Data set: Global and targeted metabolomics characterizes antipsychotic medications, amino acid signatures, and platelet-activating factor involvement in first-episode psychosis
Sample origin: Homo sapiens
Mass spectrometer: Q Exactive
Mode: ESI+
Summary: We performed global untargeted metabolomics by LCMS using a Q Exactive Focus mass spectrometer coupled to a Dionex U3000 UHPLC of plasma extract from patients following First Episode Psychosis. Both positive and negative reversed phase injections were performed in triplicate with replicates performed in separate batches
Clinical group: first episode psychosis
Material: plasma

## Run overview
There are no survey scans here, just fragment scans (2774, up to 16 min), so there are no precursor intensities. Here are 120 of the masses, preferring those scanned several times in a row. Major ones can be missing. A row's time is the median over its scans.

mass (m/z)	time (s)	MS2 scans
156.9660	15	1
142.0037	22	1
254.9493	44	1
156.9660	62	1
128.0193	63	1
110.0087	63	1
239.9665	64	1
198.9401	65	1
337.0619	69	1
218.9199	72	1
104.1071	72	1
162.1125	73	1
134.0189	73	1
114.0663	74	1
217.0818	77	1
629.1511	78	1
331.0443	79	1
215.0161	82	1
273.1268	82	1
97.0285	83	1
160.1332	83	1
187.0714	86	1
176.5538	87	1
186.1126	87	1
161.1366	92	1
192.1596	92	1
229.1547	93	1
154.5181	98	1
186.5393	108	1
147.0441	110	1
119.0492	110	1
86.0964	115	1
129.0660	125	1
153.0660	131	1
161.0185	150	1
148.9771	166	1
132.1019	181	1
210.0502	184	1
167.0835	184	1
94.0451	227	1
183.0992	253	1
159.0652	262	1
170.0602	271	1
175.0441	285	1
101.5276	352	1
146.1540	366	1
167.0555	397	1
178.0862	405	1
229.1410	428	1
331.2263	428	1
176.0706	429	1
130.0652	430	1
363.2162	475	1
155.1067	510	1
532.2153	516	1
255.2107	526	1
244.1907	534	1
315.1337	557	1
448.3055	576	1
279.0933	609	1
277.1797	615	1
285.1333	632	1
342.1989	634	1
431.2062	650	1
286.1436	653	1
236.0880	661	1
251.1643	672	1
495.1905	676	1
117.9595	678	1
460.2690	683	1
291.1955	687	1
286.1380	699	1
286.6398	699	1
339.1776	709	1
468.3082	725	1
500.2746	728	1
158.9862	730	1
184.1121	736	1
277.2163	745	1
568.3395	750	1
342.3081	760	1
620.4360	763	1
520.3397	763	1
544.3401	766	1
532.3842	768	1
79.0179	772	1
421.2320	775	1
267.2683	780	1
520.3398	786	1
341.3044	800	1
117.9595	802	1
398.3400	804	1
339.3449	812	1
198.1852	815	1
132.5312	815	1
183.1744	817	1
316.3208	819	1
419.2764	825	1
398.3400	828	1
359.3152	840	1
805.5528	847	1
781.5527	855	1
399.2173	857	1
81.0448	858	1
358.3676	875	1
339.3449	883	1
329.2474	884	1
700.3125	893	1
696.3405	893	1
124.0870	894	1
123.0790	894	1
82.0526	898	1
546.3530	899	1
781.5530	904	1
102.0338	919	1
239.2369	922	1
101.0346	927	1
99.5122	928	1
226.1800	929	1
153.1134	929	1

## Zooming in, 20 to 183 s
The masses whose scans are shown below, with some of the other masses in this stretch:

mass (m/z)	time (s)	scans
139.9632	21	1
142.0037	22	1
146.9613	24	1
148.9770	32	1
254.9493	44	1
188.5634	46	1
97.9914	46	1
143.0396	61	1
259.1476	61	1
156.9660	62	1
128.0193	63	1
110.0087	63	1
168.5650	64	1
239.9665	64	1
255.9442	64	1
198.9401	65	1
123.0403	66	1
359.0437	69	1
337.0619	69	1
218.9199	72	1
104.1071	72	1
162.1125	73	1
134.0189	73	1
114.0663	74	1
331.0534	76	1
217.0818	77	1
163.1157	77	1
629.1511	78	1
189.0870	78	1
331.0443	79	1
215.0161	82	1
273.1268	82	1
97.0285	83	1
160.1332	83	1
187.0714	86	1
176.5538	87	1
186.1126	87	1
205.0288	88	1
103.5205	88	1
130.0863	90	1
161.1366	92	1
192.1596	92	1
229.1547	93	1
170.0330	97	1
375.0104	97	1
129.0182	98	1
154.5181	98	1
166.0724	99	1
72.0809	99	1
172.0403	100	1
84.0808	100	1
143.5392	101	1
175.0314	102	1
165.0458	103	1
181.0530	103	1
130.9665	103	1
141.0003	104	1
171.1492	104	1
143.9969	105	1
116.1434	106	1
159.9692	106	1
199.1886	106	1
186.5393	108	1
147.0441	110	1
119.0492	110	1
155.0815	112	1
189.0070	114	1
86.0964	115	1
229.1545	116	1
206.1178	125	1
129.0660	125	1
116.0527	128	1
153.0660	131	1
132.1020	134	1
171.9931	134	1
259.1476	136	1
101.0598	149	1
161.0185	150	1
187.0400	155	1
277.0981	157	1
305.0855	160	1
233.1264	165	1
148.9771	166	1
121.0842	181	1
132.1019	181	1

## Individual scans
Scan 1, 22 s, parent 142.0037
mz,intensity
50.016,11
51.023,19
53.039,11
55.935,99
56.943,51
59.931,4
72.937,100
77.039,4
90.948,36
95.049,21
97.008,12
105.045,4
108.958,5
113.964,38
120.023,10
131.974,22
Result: The ion is C6H5O2S+. What was isolated is the M+1 isotope of that ion.

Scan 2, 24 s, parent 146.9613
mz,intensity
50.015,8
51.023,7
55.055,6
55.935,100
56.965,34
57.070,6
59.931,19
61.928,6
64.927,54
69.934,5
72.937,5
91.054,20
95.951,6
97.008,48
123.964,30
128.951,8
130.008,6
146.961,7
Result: Reads as inorganic or metal-containing ion.

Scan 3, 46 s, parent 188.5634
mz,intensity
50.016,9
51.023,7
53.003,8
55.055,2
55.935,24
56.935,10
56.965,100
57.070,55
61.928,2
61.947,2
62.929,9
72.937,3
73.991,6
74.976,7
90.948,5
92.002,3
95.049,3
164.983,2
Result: No formula scored well. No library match.

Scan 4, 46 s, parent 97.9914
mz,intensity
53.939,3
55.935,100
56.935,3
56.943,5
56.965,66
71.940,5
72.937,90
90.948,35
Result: Reads as inorganic or metal-containing ion.

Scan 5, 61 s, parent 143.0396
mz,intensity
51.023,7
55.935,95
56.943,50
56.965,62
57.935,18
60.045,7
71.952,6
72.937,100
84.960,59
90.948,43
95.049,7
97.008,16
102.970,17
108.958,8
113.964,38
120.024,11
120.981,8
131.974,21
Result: Small ions: 95.049 C6H7O+. No formula scored well. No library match.

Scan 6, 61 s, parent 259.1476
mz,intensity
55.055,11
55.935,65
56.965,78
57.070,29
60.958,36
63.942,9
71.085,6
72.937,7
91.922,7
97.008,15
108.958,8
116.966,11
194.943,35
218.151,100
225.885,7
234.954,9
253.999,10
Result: Small ions: 71.085 C5H11+, 57.070 C4H9+, 55.055 C4H7+. No formula scored well. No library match.

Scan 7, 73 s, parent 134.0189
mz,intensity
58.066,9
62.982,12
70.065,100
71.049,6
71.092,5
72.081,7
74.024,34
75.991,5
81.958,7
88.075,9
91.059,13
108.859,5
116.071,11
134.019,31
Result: No formula scored well. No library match.

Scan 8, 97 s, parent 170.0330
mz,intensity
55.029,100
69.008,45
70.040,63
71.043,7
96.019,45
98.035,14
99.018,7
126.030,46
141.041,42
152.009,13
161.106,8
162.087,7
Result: Small ions: 99.018 C3H3N2O2+, 96.019 C3H2N3O+, 70.040 C2H4N3+, 69.008 C2HN2O+, 55.029 C2H3N2+. No formula scored well. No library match.

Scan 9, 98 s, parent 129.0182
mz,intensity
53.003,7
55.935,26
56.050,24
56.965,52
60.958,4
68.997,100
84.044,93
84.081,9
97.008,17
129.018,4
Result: Ion formula probably C5H5O4+. This ion alone may not settle the call. Some main peaks are unassigned, so the spectrum may be mixed.

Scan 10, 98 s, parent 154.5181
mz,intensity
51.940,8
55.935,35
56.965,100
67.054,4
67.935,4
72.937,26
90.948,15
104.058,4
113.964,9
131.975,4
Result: Reads as inorganic or metal-containing ion.

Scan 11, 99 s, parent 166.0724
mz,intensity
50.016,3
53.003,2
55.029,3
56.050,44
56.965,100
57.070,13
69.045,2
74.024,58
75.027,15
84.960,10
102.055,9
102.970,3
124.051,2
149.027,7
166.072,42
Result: Ion formula probably C6H8N5O+. The call may need more than this one scan.

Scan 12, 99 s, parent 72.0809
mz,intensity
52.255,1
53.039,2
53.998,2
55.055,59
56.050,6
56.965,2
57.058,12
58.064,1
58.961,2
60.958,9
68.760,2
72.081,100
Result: The ion is C4H10N+.
Annotated peaks: 72.081 C4H10N+ precursor | 56.050 C3H6N+ (loss of CH4) | 55.055 C4H7+ (loss of NH3)

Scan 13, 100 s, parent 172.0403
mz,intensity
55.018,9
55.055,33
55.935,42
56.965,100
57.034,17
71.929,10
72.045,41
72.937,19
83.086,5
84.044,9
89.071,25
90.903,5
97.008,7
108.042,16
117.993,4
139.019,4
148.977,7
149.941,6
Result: Ion formula probably C5H11NNaO2S+. This ion alone may not settle the call. Some main peaks are unassigned, so the spectrum may be mixed.

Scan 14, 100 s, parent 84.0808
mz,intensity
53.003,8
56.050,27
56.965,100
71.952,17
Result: The ion is C5H10N+. Some main peaks are unassigned, so the spectrum may be mixed.

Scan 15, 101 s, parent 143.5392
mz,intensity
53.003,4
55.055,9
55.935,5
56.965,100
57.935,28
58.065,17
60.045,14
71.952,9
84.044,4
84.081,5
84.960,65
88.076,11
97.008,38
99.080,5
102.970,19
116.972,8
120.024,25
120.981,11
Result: No formula scored well. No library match.

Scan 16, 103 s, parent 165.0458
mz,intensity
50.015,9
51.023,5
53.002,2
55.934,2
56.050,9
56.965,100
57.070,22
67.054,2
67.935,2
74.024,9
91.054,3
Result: Small ions: 74.024 C2H4NO2+, 51.023 C4H3+. No formula scored well. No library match.

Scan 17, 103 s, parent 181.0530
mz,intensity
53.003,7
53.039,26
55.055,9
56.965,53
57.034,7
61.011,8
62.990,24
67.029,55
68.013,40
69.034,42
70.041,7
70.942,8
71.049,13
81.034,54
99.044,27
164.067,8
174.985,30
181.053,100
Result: Ion formula probably C6H13O4S+. The call may need more than this one scan.
Ranked candidates for C6H14O5S [M+H-H2O]+: C[S+]([O-])CC(O)C(O)C(O)CO (in silico): 0.12 | none of these: 0.88
Annotated peaks: 181.053 C6H13O4S+ precursor | 99.044 C5H7O2+ | 81.034 C5H5O+ | 71.049 C4H7O+ (loss of C2H6O3S) | 69.034 C4H5O+ | 62.990 CH3OS+ (loss of C5H10O3) | 61.011 C2H5S+ (loss of C4H8O4) | 57.034 C3H5O+ (loss of C3H8O3S) | 55.055 C4H7+ (loss of C2H6O4S) | 53.039 C4H5+ | 53.003 C3HO+

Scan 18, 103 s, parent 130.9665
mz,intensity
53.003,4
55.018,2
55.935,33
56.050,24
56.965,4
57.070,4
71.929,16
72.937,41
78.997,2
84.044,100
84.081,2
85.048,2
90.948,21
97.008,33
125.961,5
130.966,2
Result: Probably not a sample metabolite as such: iron adduct ion, FeC2H5NO2+.

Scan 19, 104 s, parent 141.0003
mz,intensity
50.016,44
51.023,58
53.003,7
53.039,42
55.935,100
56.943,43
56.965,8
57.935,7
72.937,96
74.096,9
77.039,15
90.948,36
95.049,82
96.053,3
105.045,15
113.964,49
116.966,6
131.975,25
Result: The ion is C6H5O2S+. Some main peaks are unassigned, so the spectrum may be mixed.

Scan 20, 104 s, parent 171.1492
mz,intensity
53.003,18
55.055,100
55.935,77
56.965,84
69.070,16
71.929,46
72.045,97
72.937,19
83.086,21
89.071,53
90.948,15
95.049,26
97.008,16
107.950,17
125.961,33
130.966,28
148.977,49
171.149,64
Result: Ion C9H19N2O+, likely [M+H]+ of C9H18N2O; structure open.

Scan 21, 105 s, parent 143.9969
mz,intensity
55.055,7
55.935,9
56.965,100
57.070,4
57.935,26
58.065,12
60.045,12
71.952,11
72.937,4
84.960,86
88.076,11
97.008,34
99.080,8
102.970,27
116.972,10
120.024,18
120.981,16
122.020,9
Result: No formula scored well. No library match.

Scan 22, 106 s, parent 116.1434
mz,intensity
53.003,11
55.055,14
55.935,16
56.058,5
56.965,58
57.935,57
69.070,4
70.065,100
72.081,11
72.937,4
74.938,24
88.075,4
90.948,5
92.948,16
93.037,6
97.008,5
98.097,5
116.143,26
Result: Ion formula probably C7H18N+. This scan alone may not settle the call. Some main peaks are unassigned, so the spectrum may be mixed.

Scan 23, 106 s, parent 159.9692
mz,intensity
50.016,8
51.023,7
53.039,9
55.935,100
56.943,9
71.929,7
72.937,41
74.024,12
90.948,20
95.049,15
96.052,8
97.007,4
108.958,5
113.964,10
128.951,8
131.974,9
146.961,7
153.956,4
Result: Probably not a sample metabolite as such: iron adduct ion, FeC3H6NO3+.

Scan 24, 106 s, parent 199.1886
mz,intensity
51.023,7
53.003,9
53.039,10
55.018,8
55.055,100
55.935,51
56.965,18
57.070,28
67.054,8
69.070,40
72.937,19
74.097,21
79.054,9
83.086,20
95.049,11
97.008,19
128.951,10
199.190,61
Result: Small ions: 74.097 C4H12N+. No formula scored well. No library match.

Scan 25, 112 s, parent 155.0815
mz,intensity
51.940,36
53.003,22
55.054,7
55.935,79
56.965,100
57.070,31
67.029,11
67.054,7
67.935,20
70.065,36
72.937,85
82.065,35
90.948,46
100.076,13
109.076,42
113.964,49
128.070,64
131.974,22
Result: The ion is C7H11N2O2+. Some main peaks are unassigned, so the spectrum may be mixed.

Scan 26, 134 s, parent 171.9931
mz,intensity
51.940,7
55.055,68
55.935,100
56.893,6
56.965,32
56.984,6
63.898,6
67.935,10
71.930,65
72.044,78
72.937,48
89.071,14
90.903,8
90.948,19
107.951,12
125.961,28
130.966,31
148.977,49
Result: Reads as inorganic or metal-containing ion.

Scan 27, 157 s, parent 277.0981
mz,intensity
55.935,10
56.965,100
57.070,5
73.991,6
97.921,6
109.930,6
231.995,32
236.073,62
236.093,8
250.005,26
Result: Probably not a sample metabolite as such: calcium adduct ion, CaC14H18N2Na+.

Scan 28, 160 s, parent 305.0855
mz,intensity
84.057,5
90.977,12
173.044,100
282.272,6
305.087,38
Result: Ion C11H14N4NaO5+, likely [M+Na]+ of C11H14N4O5; structure open. This scan alone may not settle the call.
Annotated peaks: 305.087 C11H14N4NaO5+ precursor | 173.044 C6H6N4NaO+ (loss of C5H8O4)

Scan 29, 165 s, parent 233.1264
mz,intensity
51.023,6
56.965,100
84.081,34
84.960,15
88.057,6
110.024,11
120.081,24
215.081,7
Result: Small ions: 120.081 C8H10N+, 110.024 C5H4NO2+, 84.081 C5H10N+, 51.023 C4H3+. Possible markers: 120.081 (phenylalanine immonium), 84.081 (lysine or pipecolate immonium). No formula scored well. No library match.

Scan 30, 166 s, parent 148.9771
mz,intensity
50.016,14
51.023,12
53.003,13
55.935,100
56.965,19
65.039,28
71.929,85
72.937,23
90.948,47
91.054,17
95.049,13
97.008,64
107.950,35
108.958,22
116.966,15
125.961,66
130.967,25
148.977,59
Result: Reads as inorganic or metal-containing ion.

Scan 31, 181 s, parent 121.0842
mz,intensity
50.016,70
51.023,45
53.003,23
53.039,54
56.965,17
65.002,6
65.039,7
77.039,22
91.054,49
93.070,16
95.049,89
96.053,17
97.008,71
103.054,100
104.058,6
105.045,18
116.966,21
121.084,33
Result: The ion is C8H10N+. What was isolated is the M+1 isotope of that ion.

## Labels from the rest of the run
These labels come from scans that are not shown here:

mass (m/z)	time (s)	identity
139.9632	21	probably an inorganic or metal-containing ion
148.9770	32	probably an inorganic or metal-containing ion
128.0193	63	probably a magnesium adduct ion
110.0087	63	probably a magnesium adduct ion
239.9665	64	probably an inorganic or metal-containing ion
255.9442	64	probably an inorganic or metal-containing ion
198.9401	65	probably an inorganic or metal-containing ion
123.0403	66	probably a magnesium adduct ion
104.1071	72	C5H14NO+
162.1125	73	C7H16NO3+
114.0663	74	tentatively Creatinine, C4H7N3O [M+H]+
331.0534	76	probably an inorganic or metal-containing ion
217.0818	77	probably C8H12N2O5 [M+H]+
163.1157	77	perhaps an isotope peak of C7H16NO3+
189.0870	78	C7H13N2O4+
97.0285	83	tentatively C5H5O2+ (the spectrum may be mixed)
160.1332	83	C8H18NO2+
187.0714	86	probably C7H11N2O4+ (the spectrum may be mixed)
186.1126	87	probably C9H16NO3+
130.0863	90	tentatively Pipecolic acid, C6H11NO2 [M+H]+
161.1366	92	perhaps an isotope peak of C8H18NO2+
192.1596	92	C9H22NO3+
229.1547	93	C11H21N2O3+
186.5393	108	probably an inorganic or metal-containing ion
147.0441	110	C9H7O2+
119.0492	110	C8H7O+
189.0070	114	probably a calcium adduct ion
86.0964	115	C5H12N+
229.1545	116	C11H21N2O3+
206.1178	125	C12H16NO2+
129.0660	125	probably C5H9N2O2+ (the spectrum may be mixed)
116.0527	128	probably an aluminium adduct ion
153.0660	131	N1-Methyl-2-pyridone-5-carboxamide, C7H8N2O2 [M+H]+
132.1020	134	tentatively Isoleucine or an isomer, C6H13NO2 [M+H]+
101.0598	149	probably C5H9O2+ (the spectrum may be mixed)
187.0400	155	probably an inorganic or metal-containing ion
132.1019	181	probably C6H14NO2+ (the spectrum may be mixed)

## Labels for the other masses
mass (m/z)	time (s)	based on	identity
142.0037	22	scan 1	perhaps an isotope peak of C6H5O2S+
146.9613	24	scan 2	probably an inorganic or metal-containing ion
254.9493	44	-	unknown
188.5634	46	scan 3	unknown
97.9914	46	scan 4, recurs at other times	probably an inorganic or metal-containing ion (perhaps background, or a peak's tail)
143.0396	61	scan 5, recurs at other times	unknown (perhaps background, or a peak's tail)
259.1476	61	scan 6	unknown
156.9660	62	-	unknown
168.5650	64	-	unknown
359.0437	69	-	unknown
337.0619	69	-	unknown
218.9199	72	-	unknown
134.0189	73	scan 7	unknown
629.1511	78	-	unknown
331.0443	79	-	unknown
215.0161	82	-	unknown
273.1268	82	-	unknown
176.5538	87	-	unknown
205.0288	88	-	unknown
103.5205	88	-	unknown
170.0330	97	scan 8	unknown
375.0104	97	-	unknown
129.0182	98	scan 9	tentatively C5H5O4+ (the spectrum may be mixed)
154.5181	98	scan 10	probably an inorganic or metal-containing ion
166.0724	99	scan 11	tentatively C6H8N5O+
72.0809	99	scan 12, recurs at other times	C4H10N+ (perhaps background, or a peak's tail)
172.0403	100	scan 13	tentatively C5H11NNaO2S+ (the spectrum may be mixed)
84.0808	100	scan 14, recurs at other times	probably C5H10N+ (the spectrum may be mixed) (perhaps background, or a peak's tail)
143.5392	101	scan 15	unknown
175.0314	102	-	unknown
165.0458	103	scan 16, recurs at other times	unknown (perhaps background, or a peak's tail)
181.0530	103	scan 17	tentatively C6H13O4S+
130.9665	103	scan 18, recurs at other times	probably an iron adduct ion (perhaps background, or a peak's tail)
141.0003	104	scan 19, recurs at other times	probably C6H5O2S+ (the spectrum may be mixed) (perhaps background, or a peak's tail)
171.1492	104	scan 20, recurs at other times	probably C9H18N2O [M+H]+ (perhaps background, or a peak's tail)
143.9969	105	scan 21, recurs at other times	unknown (perhaps background, or a peak's tail)
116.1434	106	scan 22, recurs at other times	tentatively C7H18N+ (the spectrum may be mixed) (perhaps background, or a peak's tail)
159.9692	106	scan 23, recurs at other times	probably an iron adduct ion (perhaps background, or a peak's tail)
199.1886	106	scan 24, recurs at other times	unknown (perhaps background, or a peak's tail)
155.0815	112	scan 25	probably C7H11N2O2+ (the spectrum may be mixed)
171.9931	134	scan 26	probably an inorganic or metal-containing ion
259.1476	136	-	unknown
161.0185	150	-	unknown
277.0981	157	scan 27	probably a calcium adduct ion
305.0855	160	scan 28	probably C11H14N4O5 [M+Na]+
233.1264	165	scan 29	unknown
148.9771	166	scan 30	probably an inorganic or metal-containing ion
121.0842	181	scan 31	perhaps an isotope peak of C8H10N+